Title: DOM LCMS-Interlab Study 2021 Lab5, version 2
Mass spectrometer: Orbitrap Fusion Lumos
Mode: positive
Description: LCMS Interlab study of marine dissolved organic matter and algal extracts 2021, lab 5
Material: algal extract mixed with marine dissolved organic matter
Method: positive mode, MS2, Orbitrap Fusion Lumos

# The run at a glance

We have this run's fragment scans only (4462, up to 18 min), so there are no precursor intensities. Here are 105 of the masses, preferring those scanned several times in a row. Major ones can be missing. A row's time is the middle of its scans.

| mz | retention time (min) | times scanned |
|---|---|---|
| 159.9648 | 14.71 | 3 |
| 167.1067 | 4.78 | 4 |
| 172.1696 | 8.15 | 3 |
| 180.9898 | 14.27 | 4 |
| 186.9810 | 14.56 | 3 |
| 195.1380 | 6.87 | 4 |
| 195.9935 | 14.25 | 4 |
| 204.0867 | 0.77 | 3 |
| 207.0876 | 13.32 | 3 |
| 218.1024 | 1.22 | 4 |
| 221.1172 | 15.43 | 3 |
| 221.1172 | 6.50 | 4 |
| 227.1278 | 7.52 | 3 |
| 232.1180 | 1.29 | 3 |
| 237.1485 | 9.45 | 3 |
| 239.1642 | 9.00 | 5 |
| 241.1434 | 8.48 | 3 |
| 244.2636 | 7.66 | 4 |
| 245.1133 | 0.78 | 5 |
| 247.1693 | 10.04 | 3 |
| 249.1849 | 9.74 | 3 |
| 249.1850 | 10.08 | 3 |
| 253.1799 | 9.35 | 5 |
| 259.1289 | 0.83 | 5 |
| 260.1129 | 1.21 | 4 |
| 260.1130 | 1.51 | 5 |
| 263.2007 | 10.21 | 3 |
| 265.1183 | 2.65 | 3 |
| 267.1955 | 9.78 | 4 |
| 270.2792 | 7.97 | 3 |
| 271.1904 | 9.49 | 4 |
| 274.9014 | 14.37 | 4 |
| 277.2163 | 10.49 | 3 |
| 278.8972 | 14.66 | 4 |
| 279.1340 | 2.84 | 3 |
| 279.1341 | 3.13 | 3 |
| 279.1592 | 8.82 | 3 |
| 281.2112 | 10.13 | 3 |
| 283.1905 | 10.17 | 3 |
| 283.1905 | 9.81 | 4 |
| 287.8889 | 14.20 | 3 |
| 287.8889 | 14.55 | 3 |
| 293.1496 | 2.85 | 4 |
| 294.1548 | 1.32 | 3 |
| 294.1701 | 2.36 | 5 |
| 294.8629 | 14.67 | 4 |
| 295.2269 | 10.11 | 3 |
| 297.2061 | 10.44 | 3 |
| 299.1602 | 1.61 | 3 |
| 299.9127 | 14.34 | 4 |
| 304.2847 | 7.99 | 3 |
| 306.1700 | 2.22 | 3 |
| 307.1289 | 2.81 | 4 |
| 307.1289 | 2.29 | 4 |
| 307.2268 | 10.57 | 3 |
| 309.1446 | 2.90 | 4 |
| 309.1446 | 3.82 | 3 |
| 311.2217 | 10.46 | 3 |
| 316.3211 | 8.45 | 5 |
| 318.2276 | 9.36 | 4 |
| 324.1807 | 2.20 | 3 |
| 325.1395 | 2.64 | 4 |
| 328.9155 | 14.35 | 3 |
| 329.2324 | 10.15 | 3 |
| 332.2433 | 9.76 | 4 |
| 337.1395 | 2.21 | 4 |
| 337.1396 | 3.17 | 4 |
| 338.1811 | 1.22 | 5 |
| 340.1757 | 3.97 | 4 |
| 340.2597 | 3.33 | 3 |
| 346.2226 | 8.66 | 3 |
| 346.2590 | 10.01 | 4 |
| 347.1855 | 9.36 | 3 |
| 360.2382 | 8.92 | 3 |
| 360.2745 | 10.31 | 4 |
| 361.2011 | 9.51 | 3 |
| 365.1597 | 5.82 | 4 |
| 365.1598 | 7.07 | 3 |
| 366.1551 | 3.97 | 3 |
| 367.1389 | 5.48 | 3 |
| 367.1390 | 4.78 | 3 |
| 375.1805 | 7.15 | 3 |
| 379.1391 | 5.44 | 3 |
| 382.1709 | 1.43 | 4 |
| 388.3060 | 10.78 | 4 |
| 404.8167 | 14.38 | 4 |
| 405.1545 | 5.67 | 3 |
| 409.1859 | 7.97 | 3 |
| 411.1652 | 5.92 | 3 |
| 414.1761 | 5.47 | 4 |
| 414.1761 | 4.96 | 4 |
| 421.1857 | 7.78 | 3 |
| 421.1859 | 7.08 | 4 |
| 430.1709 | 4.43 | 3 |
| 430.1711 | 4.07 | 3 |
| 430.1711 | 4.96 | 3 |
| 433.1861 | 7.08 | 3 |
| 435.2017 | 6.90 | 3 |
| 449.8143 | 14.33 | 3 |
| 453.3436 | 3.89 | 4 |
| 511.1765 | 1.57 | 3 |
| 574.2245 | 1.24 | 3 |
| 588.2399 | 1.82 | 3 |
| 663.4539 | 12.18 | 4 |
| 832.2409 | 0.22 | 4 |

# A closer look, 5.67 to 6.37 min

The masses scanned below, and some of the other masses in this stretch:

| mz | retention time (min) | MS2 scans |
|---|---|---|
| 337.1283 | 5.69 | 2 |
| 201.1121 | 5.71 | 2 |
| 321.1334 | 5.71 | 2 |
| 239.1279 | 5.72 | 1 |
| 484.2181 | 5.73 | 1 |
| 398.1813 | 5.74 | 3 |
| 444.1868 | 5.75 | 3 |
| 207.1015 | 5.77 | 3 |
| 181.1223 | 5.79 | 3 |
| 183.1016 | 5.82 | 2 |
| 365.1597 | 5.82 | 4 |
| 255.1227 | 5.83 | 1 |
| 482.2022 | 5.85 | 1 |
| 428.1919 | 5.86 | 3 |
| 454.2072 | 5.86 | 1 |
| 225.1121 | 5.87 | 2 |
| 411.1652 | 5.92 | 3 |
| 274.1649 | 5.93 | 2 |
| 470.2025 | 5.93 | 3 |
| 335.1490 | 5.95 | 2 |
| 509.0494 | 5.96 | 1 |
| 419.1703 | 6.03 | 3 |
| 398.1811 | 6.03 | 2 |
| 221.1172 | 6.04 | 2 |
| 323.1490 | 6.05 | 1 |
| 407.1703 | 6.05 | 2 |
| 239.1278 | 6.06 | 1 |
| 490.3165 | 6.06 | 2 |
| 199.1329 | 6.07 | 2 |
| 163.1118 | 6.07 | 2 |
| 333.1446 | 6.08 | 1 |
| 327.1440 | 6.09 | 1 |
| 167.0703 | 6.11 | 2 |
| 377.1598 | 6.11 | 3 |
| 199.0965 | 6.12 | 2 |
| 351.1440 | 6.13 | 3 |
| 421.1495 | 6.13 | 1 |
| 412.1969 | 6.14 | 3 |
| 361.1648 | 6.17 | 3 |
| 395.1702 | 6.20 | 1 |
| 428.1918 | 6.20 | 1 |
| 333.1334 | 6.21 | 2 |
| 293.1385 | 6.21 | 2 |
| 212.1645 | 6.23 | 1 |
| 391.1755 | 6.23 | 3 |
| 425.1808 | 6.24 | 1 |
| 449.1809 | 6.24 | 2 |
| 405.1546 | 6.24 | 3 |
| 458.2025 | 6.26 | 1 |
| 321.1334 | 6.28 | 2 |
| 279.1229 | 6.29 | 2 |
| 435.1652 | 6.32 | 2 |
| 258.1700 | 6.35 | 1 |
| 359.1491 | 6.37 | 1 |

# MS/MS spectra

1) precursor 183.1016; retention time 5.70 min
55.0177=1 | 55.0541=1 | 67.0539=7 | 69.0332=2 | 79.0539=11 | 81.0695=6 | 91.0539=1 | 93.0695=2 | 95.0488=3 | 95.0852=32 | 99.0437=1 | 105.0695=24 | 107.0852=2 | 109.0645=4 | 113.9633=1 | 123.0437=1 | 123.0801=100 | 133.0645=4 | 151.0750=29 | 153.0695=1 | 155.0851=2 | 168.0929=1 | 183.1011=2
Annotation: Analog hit: 2,6-Dimethoxy-4-methylphenol | COc1cc(C)cc(OC)c1O | [M+H]+ | delta +14.0157 | +CH2. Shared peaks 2, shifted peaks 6. Formula C10H14O3, [M+H]+. Most simply one more CH2 (methylated form or homolog), position undetermined. The link is tentative.
Peaks:
  183.1011: precursor
  151.0750: C9H11O2+ (CH4O lost)
  123.0801: C8H11O+ (C2H4O2 lost)
  109.0645: C7H9O+ (C3H6O2 lost)
  105.0695: C8H9+ (C2H6O3 lost)
  95.0852: C7H11+ (C3H4O3 lost)
  95.0488: C6H7O+ (C4H8O2 lost)
  93.0695: C7H9+ (C3H6O3 lost)
  91.0539: C7H7+ (C3H8O3 lost)
  81.0695: C6H9+
  79.0539: C6H7+
  69.0332: C4H5O+
  67.0539: C5H7+
  55.0177: C3H3O+

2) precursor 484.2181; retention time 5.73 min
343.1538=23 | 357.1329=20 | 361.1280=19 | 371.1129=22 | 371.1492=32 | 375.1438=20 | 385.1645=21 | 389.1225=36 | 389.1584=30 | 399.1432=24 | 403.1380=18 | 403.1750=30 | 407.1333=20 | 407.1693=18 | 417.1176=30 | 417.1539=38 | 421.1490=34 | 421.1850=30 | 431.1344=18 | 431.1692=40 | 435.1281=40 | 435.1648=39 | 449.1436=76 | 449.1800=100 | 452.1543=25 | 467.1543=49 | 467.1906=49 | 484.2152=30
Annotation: C23H34NO10+; most likely C23H30O10 as [M+NH4]+. No structure assigned.
Peaks:
  484.2152: precursor
  467.1906: C23H31O10+ (NH3 lost)
  449.1800: C23H29O9+ (H2O + NH3 lost)
  435.1648: C22H27O9+
  431.1692: C23H27O8+ (2 H2O + NH3 lost)
  421.1850: C22H29O8+ (CH5NO2 lost)
  421.1490: C21H25O9+
  417.1539: C22H25O8+
  407.1693: C21H27O8+ (C2H7NO2 lost)
  407.1333: C20H23O9+
  403.1750: C22H27O7+
  403.1380: C21H23O8+
  399.1432: C22H23O7+
  389.1584: C21H25O7+
  389.1225: C20H21O8+
  385.1645: C22H25O6+
  375.1438: C20H23O7+
  371.1492: C21H23O6+
  357.1329: C20H21O6+
  343.1538: C20H23O5+

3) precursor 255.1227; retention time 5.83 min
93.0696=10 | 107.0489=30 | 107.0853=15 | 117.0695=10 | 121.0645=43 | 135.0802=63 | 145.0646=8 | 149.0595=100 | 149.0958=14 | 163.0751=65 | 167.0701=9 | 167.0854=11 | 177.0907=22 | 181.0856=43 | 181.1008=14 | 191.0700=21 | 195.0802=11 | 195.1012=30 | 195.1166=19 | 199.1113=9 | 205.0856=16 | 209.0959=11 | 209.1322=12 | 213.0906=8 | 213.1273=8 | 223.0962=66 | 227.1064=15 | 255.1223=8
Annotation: C13H19O5+; most likely C13H18O5 as [M+H]+. No structure assigned.
Peaks:
  255.1223: precursor
  223.0962: C12H15O4+ (CH4O lost)
  205.0856: C12H13O3+
  195.1012: C11H15O3+ (C2H4O2 lost)
  191.0700: C11H11O3+
  181.0856: C10H13O3+ (C3H6O2 lost)
  177.0907: C11H13O2+ (C2H6O3 lost)
  167.0701: C9H11O3+ (C4H8O2 lost)
  163.0751: C10H11O2+ (C3H8O3 lost)
  149.0958: C10H13O+
  149.0595: C9H9O2+
  145.0646: C10H9O+
  135.0802: C9H11O+
  121.0645: C8H9O+
  117.0695: C9H9+
  107.0853: C8H11+
  107.0489: C7H7O+
  93.0696: C7H9+

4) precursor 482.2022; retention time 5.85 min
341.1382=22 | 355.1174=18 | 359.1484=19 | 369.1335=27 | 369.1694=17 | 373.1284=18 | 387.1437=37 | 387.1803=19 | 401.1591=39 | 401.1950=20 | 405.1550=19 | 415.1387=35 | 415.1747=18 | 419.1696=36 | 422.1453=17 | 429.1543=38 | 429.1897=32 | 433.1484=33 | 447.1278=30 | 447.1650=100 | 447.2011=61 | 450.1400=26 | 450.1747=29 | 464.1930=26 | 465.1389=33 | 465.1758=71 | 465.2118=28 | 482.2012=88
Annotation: Ion formula C23H32NO10+; adduct and structure open.
Peaks:
  482.2012: precursor
  465.1758: C23H29O10+ (NH3 lost)
  450.1747: C22H28NO9+ (CH4O lost)
  447.1650: C23H27O9+ (H2O + NH3 lost)
  433.1484: C22H25O9+
  429.1543: C23H25O8+ (2 H2O + NH3 lost)
  419.1696: C22H27O8+ (CH5NO2 lost)
  415.1387: C22H23O8+
  401.1591: C22H25O7+
  387.1803: C22H27O6+ (CH5NO4 lost)
  387.1437: C21H23O7+
  373.1284: C20H21O7+
  369.1694: C22H25O5+
  369.1335: C21H21O6+
  359.1484: C20H23O6+
  355.1174: C20H19O6+
  341.1382: C20H21O5+

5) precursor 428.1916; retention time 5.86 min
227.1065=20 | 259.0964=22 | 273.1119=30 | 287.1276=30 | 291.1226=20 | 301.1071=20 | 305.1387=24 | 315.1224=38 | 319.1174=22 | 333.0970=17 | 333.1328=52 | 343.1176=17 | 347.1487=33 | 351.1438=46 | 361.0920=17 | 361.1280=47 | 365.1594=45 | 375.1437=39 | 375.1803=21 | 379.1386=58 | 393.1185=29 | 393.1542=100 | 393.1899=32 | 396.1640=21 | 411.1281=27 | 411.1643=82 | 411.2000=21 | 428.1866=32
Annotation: Ion formula C20H30NO9+; adduct and structure open.
Peaks:
  428.1866: precursor
  411.1643: C20H27O9+ (NH3 lost)
  396.1640: C19H26NO8+ (CH4O lost)
  393.1542: C20H25O8+ (H2O + NH3 lost)
  379.1386: C19H23O8+
  375.1437: C20H23O7+ (2 H2O + NH3 lost)
  365.1594: C19H25O7+ (CH5NO2 lost)
  361.1280: C19H21O7+
  351.1438: C18H23O7+ (C2H7NO2 lost)
  347.1487: C19H23O6+
  343.1176: C19H19O6+
  333.1328: C18H21O6+
  333.0970: C17H17O7+
  319.1174: C17H19O6+
  315.1224: C18H19O5+
  305.1387: C17H21O5+
  301.1071: C17H17O5+
  291.1226: C16H19O5+
  287.1276: C17H19O4+
  227.1065: C15H15O2+

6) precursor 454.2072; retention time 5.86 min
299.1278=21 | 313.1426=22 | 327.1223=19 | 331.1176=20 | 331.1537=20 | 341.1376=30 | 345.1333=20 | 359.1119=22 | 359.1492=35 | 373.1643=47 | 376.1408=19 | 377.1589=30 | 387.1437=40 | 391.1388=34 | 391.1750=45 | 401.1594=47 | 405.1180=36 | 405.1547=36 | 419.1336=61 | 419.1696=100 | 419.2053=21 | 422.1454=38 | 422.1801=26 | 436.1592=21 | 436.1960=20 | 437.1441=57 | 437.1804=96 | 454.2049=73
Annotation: Ion formula C22H32NO9+; adduct and structure open.
Peaks:
  454.2049: precursor
  437.1804: C22H29O9+ (NH3 lost)
  436.1960: C22H30NO8+ (H2O lost)
  422.1801: C21H28NO8+ (CH4O lost)
  419.1696: C22H27O8+ (H2O + NH3 lost)
  405.1547: C21H25O8+
  401.1594: C22H25O7+ (2 H2O + NH3 lost)
  391.1750: C21H27O7+ (CH5NO2 lost)
  391.1388: C20H23O8+
  387.1437: C21H23O7+
  377.1589: C20H25O7+ (C2H7NO2 lost)
  373.1643: C21H25O6+
  359.1492: C20H23O6+
  359.1119: C19H19O7+
  345.1333: C19H21O6+
  341.1376: C20H21O5+
  331.1537: C19H23O5+
  327.1223: C19H19O5+
  313.1426: C19H21O4+

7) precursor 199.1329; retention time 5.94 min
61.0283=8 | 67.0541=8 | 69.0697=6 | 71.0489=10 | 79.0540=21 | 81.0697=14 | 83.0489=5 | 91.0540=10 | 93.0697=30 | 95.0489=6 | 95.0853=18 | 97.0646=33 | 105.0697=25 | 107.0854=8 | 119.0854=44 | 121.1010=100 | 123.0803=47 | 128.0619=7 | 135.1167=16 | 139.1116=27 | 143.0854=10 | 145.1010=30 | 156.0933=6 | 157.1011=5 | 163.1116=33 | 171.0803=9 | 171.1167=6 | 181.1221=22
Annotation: C11H19O3+; most likely C11H18O3 as [M+H]+. No structure assigned.
Peaks:
  181.1221: C11H17O2+ (H2O lost)
  163.1116: C11H15O+ (2 H2O lost)
  145.1010: C11H13+ (3 H2O lost)
  139.1116: C9H15O+ (C2H4O2 lost)
  135.1167: C10H15+ (CH2O2 + H2O lost)
  123.0803: C8H11O+ (C3H8O2 lost)
  121.1010: C9H13+ (C2H6O3 lost)
  119.0854: C9H11+
  107.0854: C8H11+ (C3H8O3 lost)
  105.0697: C8H9+
  97.0646: C6H9O+
  95.0853: C7H11+
  95.0489: C6H7O+
  93.0697: C7H9+
  91.0540: C7H7+
  83.0489: C5H7O+
  81.0697: C6H9+
  79.0540: C6H7+
  71.0489: C4H7O+
  69.0697: C5H9+
  67.0541: C5H7+
  61.0283: C2H5O2+

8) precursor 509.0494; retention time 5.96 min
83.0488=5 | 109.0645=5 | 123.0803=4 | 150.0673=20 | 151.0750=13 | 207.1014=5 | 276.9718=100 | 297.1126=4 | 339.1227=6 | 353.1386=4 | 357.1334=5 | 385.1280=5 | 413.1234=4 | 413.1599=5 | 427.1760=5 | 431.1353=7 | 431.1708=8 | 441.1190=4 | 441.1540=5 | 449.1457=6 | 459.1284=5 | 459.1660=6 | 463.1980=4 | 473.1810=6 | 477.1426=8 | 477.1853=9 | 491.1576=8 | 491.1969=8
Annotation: Low-mass fragments fit 151.0750 C9H11O2+, 109.0645 C7H9O+.

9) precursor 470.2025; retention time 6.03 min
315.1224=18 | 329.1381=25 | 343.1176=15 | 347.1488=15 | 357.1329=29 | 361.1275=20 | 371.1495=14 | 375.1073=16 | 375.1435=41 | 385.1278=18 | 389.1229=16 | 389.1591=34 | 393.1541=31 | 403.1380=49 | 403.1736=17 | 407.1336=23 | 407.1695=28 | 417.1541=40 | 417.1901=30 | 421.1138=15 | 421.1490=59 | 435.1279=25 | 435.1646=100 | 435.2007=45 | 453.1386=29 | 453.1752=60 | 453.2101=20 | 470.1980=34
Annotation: C22H32NO10+; most likely C22H28O10 as [M+NH4]+. No structure assigned.
Peaks:
  470.1980: precursor
  453.1752: C22H29O10+ (NH3 lost)
  435.1646: C22H27O9+ (H2O + NH3 lost)
  421.1490: C21H25O9+
  417.1541: C22H25O8+ (2 H2O + NH3 lost)
  407.1695: C21H27O8+ (CH5NO2 lost)
  407.1336: C20H23O9+
  403.1380: C21H23O8+
  393.1541: C20H25O8+ (C2H7NO2 lost)
  389.1591: C21H25O7+
  389.1229: C20H21O8+
  385.1278: C21H21O7+
  375.1435: C20H23O7+
  375.1073: C19H19O8+
  361.1275: C19H21O7+
  357.1329: C20H21O6+
  347.1488: C19H23O6+
  343.1176: C19H19O6+
  329.1381: C19H21O5+

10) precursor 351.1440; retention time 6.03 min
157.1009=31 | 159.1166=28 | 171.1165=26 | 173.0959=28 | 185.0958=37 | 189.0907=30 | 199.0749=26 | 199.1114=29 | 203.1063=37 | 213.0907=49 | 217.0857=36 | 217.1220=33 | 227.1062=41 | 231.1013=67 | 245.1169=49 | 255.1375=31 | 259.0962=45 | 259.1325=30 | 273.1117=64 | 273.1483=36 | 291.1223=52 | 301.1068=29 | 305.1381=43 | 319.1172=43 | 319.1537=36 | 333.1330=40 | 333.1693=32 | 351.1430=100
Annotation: Ion formula C18H23O7+; adduct and structure open.
Peaks:
  351.1430: precursor
  333.1330: C18H21O6+ (H2O lost)
  319.1172: C17H19O6+ (CH4O lost)
  305.1381: C17H21O5+ (CH2O2 lost)
  301.1068: C17H17O5+
  291.1223: C16H19O5+ (C2H4O2 lost)
  273.1483: C17H21O3+ (CH2O4 lost)
  273.1117: C16H17O4+ (C2H6O3 lost)
  259.1325: C16H19O3+ (C2H4O4 lost)
  259.0962: C15H15O4+ (C3H8O3 lost)
  255.1375: C17H19O2+ (CH4O5 lost)
  245.1169: C15H17O3+
  231.1013: C14H15O3+
  227.1062: C15H15O2+
  217.1220: C14H17O2+
  217.0857: C13H13O3+
  213.0907: C14H13O2+
  203.1063: C13H15O2+
  199.1114: C14H15O+
  199.0749: C13H11O2+
  189.0907: C12H13O2+
  185.0958: C13H13O+
  173.0959: C12H13O+
  171.1165: C13H15+
  159.1166: C12H15+
  157.1009: C12H13+

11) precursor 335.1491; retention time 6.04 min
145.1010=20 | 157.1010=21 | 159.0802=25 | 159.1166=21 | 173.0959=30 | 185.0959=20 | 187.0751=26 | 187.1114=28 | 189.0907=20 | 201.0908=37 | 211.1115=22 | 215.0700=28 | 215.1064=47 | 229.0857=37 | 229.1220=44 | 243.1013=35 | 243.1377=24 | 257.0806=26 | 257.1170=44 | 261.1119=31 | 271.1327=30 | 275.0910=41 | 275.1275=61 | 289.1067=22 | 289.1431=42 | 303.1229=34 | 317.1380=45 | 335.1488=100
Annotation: Ion formula C18H23O6+; adduct and structure open.
Peaks:
  335.1488: precursor
  317.1380: C18H21O5+ (H2O lost)
  303.1229: C17H19O5+ (CH4O lost)
  289.1431: C17H21O4+ (CH2O2 lost)
  289.1067: C16H17O5+ (C2H6O lost)
  275.1275: C16H19O4+ (C2H4O2 lost)
  275.0910: C15H15O5+ (C3H8O lost)
  271.1327: C17H19O3+ (CH2O2 + H2O lost)
  261.1119: C15H17O4+ (C3H6O2 lost)
  257.1170: C16H17O3+ (C2H6O3 lost)
  257.0806: C15H13O4+
  243.1377: C16H19O2+ (C2H4O4 lost)
  243.1013: C15H15O3+ (C3H8O3 lost)
  229.1220: C15H17O2+
  229.0857: C14H13O3+
  215.1064: C14H15O2+
  215.0700: C13H11O3+
  211.1115: C15H15O+
  201.0908: C13H13O2+
  189.0907: C12H13O2+
  187.1114: C13H15O+
  187.0751: C12H11O2+
  185.0959: C13H13O+
  173.0959: C12H13O+
  159.1166: C12H15+
  159.0802: C11H11O+
  157.1010: C12H13+
  145.1010: C11H13+

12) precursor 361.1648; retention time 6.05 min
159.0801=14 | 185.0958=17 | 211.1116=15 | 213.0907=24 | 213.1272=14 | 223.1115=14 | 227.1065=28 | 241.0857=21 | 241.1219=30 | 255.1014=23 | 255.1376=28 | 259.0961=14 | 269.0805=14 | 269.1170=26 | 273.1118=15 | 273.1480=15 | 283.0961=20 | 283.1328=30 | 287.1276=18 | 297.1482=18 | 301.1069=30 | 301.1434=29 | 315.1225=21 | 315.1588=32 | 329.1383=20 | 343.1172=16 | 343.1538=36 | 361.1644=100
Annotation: Ion formula C20H25O6+; adduct and structure open.
Peaks:
  361.1644: precursor
  343.1538: C20H23O5+ (H2O lost)
  329.1383: C19H21O5+ (CH4O lost)
  315.1588: C19H23O4+ (CH2O2 lost)
  315.1225: C18H19O5+ (C2H6O lost)
  301.1434: C18H21O4+ (C2H4O2 lost)
  301.1069: C17H17O5+ (C3H8O lost)
  297.1482: C19H21O3+ (CH2O2 + H2O lost)
  287.1276: C17H19O4+ (C3H6O2 lost)
  283.1328: C18H19O3+ (C2H6O3 lost)
  283.0961: C17H15O4+
  273.1480: C17H21O3+ (C3H4O3 lost)
  273.1118: C16H17O4+ (C4H8O2 lost)
  269.1170: C17H17O3+ (C3H8O3 lost)
  259.0961: C15H15O4+
  255.1376: C17H19O2+
  255.1014: C16H15O3+
  241.1219: C16H17O2+
  241.0857: C15H13O3+
  227.1065: C15H15O2+
  223.1115: C16H15O+
  213.1272: C15H17O+
  213.0907: C14H13O2+
  211.1116: C15H15O+
  185.0958: C13H13O+
  159.0801: C11H11O+

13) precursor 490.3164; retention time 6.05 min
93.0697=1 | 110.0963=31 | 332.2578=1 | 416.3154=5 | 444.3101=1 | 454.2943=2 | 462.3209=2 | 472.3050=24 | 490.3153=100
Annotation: Ion formula C28H44NO6+; adduct and structure open.
Chance of each structure for C28H43NO6 [M+H]+:
  Borrelidin, CC1CC(C)CC(C)C(O)C(C#N)=CC=CCC(C2CCCC2C(=O)O)OC(=O)CC(O)C(C)C1 14%
  something else 86%
Peaks:
  490.3153: precursor
  472.3050: C28H42NO5+ (H2O lost)
  462.3209: C27H44NO5+ (CO lost)
  454.2943: C28H40NO4+ (2 H2O lost)
  416.3154: C26H42NO3+ (C2H2O3 lost)
  110.0963: C7H12N+

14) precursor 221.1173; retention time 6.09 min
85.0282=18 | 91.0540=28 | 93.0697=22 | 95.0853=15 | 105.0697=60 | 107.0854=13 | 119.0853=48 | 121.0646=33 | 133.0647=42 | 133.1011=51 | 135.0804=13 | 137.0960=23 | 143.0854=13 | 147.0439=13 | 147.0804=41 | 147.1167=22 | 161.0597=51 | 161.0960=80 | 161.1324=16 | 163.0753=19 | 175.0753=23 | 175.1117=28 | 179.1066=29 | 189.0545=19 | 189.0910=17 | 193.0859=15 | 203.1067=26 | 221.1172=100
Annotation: Ion formula C13H17O3+; adduct and structure open.
Peaks:
  221.1172: precursor
  203.1067: C13H15O2+ (H2O lost)
  193.0859: C11H13O3+ (C2H4 lost)
  189.0910: C12H13O2+ (CH4O lost)
  179.1066: C11H15O2+ (C2H2O lost)
  175.1117: C12H15O+ (CH2O2 lost)
  175.0753: C11H11O2+ (C2H6O lost)
  163.0753: C10H11O2+ (C3H6O lost)
  161.0960: C11H13O+ (C2H4O2 lost)
  161.0597: C10H9O2+ (C3H8O lost)
  147.1167: C11H15+ (C2H2O3 lost)
  147.0804: C10H11O+ (C3H6O2 lost)
  147.0439: C9H7O2+ (C4H10O lost)
  143.0854: C11H11+ (C2H6O3 lost)
  137.0960: C9H13O+ (C4H4O2 lost)
  135.0804: C9H11O+ (C4H6O2 lost)
  133.1011: C10H13+ (C3H4O3 lost)
  133.0647: C9H9O+ (C4H8O2 lost)
  121.0646: C8H9O+
  119.0853: C9H11+
  107.0854: C8H11+
  105.0697: C8H9+
  95.0853: C7H11+
  93.0697: C7H9+
  91.0540: C7H7+
  85.0282: C4H5O2+

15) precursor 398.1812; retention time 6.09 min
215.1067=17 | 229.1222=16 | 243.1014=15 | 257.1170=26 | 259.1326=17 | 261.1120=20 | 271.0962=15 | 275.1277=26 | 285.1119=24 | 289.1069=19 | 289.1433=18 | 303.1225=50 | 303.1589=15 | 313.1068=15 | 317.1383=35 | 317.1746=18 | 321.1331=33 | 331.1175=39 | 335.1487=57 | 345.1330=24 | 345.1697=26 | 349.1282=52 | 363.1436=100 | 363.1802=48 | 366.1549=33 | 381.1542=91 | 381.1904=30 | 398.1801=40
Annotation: Ion formula C19H28NO8+; adduct and structure open.
Peaks:
  398.1801: precursor
  381.1542: C19H25O8+ (NH3 lost)
  366.1549: C18H24NO7+ (CH4O lost)
  363.1436: C19H23O7+ (H2O + NH3 lost)
  349.1282: C18H21O7+
  345.1330: C19H21O6+ (2 H2O + NH3 lost)
  335.1487: C18H23O6+ (CH5NO2 lost)
  331.1175: C18H19O6+
  321.1331: C17H21O6+ (C2H7NO2 lost)
  317.1383: C18H21O5+
  313.1068: C18H17O5+
  303.1589: C18H23O4+ (CH5NO4 lost)
  303.1225: C17H19O5+
  289.1433: C17H21O4+
  289.1069: C16H17O5+
  285.1119: C17H17O4+
  275.1277: C16H19O4+
  271.0962: C16H15O4+
  261.1120: C15H17O4+
  259.1326: C16H19O3+
  257.1170: C16H17O3+
  229.1222: C15H17O2+
  215.1067: C14H15O2+

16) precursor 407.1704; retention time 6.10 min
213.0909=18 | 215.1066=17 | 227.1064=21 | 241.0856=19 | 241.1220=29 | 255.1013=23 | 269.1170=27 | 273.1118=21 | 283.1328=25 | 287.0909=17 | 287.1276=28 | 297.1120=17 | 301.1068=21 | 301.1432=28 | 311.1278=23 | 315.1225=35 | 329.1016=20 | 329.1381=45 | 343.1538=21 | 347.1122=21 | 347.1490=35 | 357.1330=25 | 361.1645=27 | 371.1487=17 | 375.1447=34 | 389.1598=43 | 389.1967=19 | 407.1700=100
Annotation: C21H27O8+; most likely C21H26O8 as [M+H]+. No structure assigned.
Peaks:
  407.1700: precursor
  389.1598: C21H25O7+ (H2O lost)
  371.1487: C21H23O6+ (2 H2O lost)
  361.1645: C20H25O6+ (CH2O2 lost)
  357.1330: C20H21O6+
  347.1490: C19H23O6+ (C2H4O2 lost)
  347.1122: C18H19O7+ (C3H8O lost)
  343.1538: C20H23O5+ (CH2O2 + H2O lost)
  329.1381: C19H21O5+ (C2H6O3 lost)
  329.1016: C18H17O6+
  315.1225: C18H19O5+ (C3H8O3 lost)
  311.1278: C19H19O4+
  301.1432: C18H21O4+
  301.1068: C17H17O5+
  297.1120: C18H17O4+
  287.1276: C17H19O4+
  287.0909: C16H15O5+
  283.1328: C18H19O3+
  273.1118: C16H17O4+
  269.1170: C17H17O3+
  255.1013: C16H15O3+
  241.1220: C16H17O2+
  241.0856: C15H13O3+
  227.1064: C15H15O2+
  215.1066: C14H15O2+
  213.0909: C14H13O2+

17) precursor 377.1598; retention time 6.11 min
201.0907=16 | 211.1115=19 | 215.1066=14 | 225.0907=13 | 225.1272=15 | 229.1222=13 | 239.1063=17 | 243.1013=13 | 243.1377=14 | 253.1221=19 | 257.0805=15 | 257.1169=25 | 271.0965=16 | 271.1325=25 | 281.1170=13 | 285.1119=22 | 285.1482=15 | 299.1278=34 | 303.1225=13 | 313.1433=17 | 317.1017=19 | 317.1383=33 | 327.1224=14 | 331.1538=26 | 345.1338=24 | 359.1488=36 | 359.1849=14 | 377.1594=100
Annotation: Ion formula C20H25O7+; adduct and structure open.
Peaks:
  377.1594: precursor
  359.1488: C20H23O6+ (H2O lost)
  331.1538: C19H23O5+ (CH2O2 lost)
  327.1224: C19H19O5+
  317.1383: C18H21O5+ (C2H4O2 lost)
  317.1017: C17H17O6+ (C3H8O lost)
  313.1433: C19H21O4+ (CH2O2 + H2O lost)
  303.1225: C17H19O5+ (C3H6O2 lost)
  299.1278: C18H19O4+ (C2H6O3 lost)
  285.1482: C18H21O3+ (C2H4O4 lost)
  285.1119: C17H17O4+ (C3H8O3 lost)
  281.1170: C18H17O3+
  271.1325: C17H19O3+
  271.0965: C16H15O4+
  257.1169: C16H17O3+
  257.0805: C15H13O4+
  253.1221: C17H17O2+
  243.1377: C16H19O2+
  243.1013: C15H15O3+
  239.1063: C16H15O2+
  229.1222: C15H17O2+
  225.1272: C16H17O+
  225.0907: C15H13O2+
  215.1066: C14H15O2+
  211.1115: C15H15O+
  201.0907: C13H13O2+

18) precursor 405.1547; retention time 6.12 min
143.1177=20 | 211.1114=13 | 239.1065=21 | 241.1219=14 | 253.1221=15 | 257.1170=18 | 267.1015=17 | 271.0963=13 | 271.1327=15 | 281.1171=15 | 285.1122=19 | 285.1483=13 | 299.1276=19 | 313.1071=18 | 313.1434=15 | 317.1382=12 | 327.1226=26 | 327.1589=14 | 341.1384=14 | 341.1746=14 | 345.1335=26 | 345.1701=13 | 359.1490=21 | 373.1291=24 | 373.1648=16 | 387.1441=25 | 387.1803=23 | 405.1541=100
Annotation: Ion formula C21H25O8+; adduct and structure open.
Peaks:
  405.1541: precursor
  387.1441: C21H23O7+ (H2O lost)
  359.1490: C20H23O6+ (CH2O2 lost)
  345.1335: C19H21O6+ (C2H4O2 lost)
  341.1384: C20H21O5+ (CH2O2 + H2O lost)
  327.1589: C20H23O4+ (CH2O4 lost)
  327.1226: C19H19O5+ (C2H6O3 lost)
  317.1382: C18H21O5+ (C3H4O3 lost)
  313.1434: C19H21O4+ (C2H4O4 lost)
  313.1071: C18H17O5+ (C3H8O3 lost)
  299.1276: C18H19O4+
  285.1483: C18H21O3+
  285.1122: C17H17O4+
  281.1171: C18H17O3+
  271.1327: C17H19O3+
  271.0963: C16H15O4+
  267.1015: C17H15O3+
  257.1170: C16H17O3+
  253.1221: C17H17O2+
  241.1219: C16H17O2+
  239.1065: C16H15O2+
  211.1114: C15H15O+

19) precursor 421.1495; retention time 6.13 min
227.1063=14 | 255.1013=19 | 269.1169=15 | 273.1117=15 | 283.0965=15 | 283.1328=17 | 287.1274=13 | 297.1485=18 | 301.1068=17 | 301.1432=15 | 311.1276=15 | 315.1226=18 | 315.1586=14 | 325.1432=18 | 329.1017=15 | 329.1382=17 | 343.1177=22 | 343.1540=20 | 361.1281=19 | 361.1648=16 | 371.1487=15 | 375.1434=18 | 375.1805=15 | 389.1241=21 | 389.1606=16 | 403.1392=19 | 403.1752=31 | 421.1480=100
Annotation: Ion formula C21H25O9+; adduct and structure open.
Peaks:
  421.1480: precursor
  375.1434: C20H23O7+ (CH2O2 lost)
  361.1281: C19H21O7+ (C2H4O2 lost)
  343.1540: C20H23O5+ (CH2O4 lost)
  343.1177: C19H19O6+ (C2H6O3 lost)
  329.1382: C19H21O5+ (C2H4O4 lost)
  329.1017: C18H17O6+ (C3H8O3 lost)
  325.1432: C20H21O4+ (CH4O5 lost)
  315.1586: C19H23O4+
  315.1226: C18H19O5+
  311.1276: C19H19O4+
  301.1432: C18H21O4+
  301.1068: C17H17O5+
  297.1485: C19H21O3+
  287.1274: C17H19O4+
  283.1328: C18H19O3+
  283.0965: C17H15O4+
  273.1117: C16H17O4+
  269.1169: C17H17O3+
  255.1013: C16H15O3+
  227.1063: C15H15O2+

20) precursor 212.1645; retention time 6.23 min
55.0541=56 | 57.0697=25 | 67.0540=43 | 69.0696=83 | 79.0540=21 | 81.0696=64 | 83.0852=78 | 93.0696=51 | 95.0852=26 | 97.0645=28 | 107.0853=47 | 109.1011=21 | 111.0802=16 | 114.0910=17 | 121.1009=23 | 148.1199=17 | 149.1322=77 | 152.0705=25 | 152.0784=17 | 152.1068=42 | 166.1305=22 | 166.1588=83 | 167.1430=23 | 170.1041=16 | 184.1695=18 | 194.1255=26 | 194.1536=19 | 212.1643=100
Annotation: Best ion formula, uncertain: C12H22NO2+. This spectrum alone may not be enough to confirm it.
Peaks:
  212.1643: precursor
  194.1536: C12H20NO+ (H2O lost)
  184.1695: C11H22NO+ (CO lost)
  167.1430: C11H19O+ (CH3NO lost)
  166.1588: C11H20N+ (CH2O2 lost)
  152.1068: C9H14NO+ (C3H8O lost)
  149.1322: C11H17+ (CH5NO2 lost)
  121.1009: C9H13+ (C3H9NO2 lost)
  114.0910: C6H12NO+ (C6H10O lost)
  111.0802: C7H11O+
  109.1011: C8H13+
  107.0853: C8H11+
  97.0645: C6H9O+
  95.0852: C7H11+
  93.0696: C7H9+
  83.0852: C6H11+
  81.0696: C6H9+
  79.0540: C6H7+
  69.0696: C5H9+
  67.0540: C5H7+
  57.0697: C4H9+
  55.0541: C4H7+

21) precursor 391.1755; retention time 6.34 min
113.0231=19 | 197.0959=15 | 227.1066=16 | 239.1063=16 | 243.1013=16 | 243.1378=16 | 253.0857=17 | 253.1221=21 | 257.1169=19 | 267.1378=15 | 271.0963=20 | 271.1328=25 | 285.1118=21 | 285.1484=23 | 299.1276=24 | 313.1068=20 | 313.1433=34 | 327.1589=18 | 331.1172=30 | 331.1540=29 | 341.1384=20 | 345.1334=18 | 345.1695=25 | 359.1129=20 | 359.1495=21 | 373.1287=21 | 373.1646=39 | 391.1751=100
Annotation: C21H27O7+; most likely C21H26O7 as [M+H]+. No structure assigned.
Peaks:
  391.1751: precursor
  373.1646: C21H25O6+ (H2O lost)
  345.1695: C20H25O5+ (CH2O2 lost)
  345.1334: C19H21O6+ (C2H6O lost)
  341.1384: C20H21O5+
  331.1540: C19H23O5+ (C2H4O2 lost)
  331.1172: C18H19O6+ (C3H8O lost)
  327.1589: C20H23O4+ (CH2O2 + H2O lost)
  313.1433: C19H21O4+ (C2H6O3 lost)
  313.1068: C18H17O5+
  299.1276: C18H19O4+ (C3H8O3 lost)
  285.1484: C18H21O3+
  285.1118: C17H17O4+
  271.1328: C17H19O3+
  271.0963: C16H15O4+
  267.1378: C18H19O2+
  257.1169: C16H17O3+
  253.1221: C17H17O2+
  243.1378: C16H19O2+
  243.1013: C15H15O3+
  239.1063: C16H15O2+
  227.1066: C15H15O2+
  197.0959: C14H13O+
  113.0231: C5H5O3+

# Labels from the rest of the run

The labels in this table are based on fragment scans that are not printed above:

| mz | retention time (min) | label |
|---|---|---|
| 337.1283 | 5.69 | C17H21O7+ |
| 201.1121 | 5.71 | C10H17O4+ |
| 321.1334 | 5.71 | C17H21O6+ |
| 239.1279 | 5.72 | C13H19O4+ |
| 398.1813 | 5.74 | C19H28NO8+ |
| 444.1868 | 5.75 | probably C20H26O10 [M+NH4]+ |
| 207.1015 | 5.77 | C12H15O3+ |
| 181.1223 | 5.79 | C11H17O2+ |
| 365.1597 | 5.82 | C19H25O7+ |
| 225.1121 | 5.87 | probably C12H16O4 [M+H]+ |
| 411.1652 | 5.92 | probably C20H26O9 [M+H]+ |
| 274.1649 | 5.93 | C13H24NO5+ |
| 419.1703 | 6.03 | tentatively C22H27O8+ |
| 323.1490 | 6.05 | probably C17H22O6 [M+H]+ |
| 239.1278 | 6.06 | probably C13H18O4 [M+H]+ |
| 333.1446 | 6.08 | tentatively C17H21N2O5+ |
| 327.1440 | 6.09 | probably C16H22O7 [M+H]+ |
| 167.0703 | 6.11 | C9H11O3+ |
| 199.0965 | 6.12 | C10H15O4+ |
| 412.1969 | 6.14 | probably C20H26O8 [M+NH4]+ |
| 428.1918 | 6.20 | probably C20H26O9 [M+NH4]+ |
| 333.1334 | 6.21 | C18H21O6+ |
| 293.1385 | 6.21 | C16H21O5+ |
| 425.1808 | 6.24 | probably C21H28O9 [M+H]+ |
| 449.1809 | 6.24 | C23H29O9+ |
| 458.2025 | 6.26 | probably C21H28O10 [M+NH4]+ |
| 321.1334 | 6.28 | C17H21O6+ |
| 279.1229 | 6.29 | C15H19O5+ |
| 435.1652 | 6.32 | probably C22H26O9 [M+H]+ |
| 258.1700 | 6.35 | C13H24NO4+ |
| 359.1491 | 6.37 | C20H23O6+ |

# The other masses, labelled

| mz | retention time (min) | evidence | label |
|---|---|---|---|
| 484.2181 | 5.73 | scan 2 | probably C23H30O10 [M+NH4]+ |
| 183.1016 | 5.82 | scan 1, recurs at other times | probably C10H14O3 [M+H]+ (perhaps background, or a peak's tail) |
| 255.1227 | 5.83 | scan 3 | probably C13H18O5 [M+H]+ |
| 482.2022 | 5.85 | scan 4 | C23H32NO10+ |
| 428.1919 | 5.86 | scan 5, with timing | probably [M+NH4]+ of the molecule that gives 411.1652 (C20H26O9) |
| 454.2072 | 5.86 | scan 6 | C22H32NO9+ |
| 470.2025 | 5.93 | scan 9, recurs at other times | probably C22H28O10 [M+NH4]+ (perhaps background, or a peak's tail) |
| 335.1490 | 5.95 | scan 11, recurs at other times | C18H23O6+ (perhaps background, or a peak's tail) |
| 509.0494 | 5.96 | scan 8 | not assigned |
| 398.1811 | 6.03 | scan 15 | C19H28NO8+ |
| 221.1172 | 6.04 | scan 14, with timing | probably [M+H-H2O]+ of the molecule that gives 239.1278 (C13H18O4) |
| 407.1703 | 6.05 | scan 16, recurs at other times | probably C21H26O8 [M+H]+ (perhaps background, or a peak's tail) |
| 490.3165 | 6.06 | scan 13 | C28H44NO6+ |
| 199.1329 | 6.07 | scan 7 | probably C11H18O3 [M+H]+ |
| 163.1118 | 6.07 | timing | probably [M+H-2H2O]+ of the molecule that gives 199.1329 (C11H18O3) |
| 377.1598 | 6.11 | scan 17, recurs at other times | C20H25O7+ (perhaps background, or a peak's tail) |
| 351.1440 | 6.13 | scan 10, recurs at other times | C18H23O7+ (perhaps background, or a peak's tail) |
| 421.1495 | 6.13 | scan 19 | C21H25O9+ |
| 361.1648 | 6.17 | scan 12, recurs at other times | C20H25O6+ (perhaps background, or a peak's tail) |
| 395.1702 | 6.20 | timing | probably [M+H]+ of the molecule that gives 412.1969 (C20H26O8) |
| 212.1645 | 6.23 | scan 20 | tentatively C12H22NO2+ |
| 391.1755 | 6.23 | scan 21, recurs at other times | probably C21H26O7 [M+H]+ (perhaps background, or a peak's tail) |
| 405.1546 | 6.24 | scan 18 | C21H25O8+ |

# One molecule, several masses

- At 5.92 min, 2 masses probably come from one molecule, C20H26O9: 411.1652 [M+H]+ and 428.1919 [M+NH4]+.
- At 6.06 min, 2 masses probably come from one molecule, C13H18O4: 239.1278 [M+H]+ and 221.1172 [M+H-H2O]+.
- At 6.07 min, 2 masses probably come from one molecule, C11H18O3: 199.1329 [M+H]+ and 163.1118 [M+H-2H2O]+.
- At 6.14 min, 2 masses probably come from one molecule, C20H26O8: 412.1969 [M+NH4]+ and 395.1702 [M+H]+.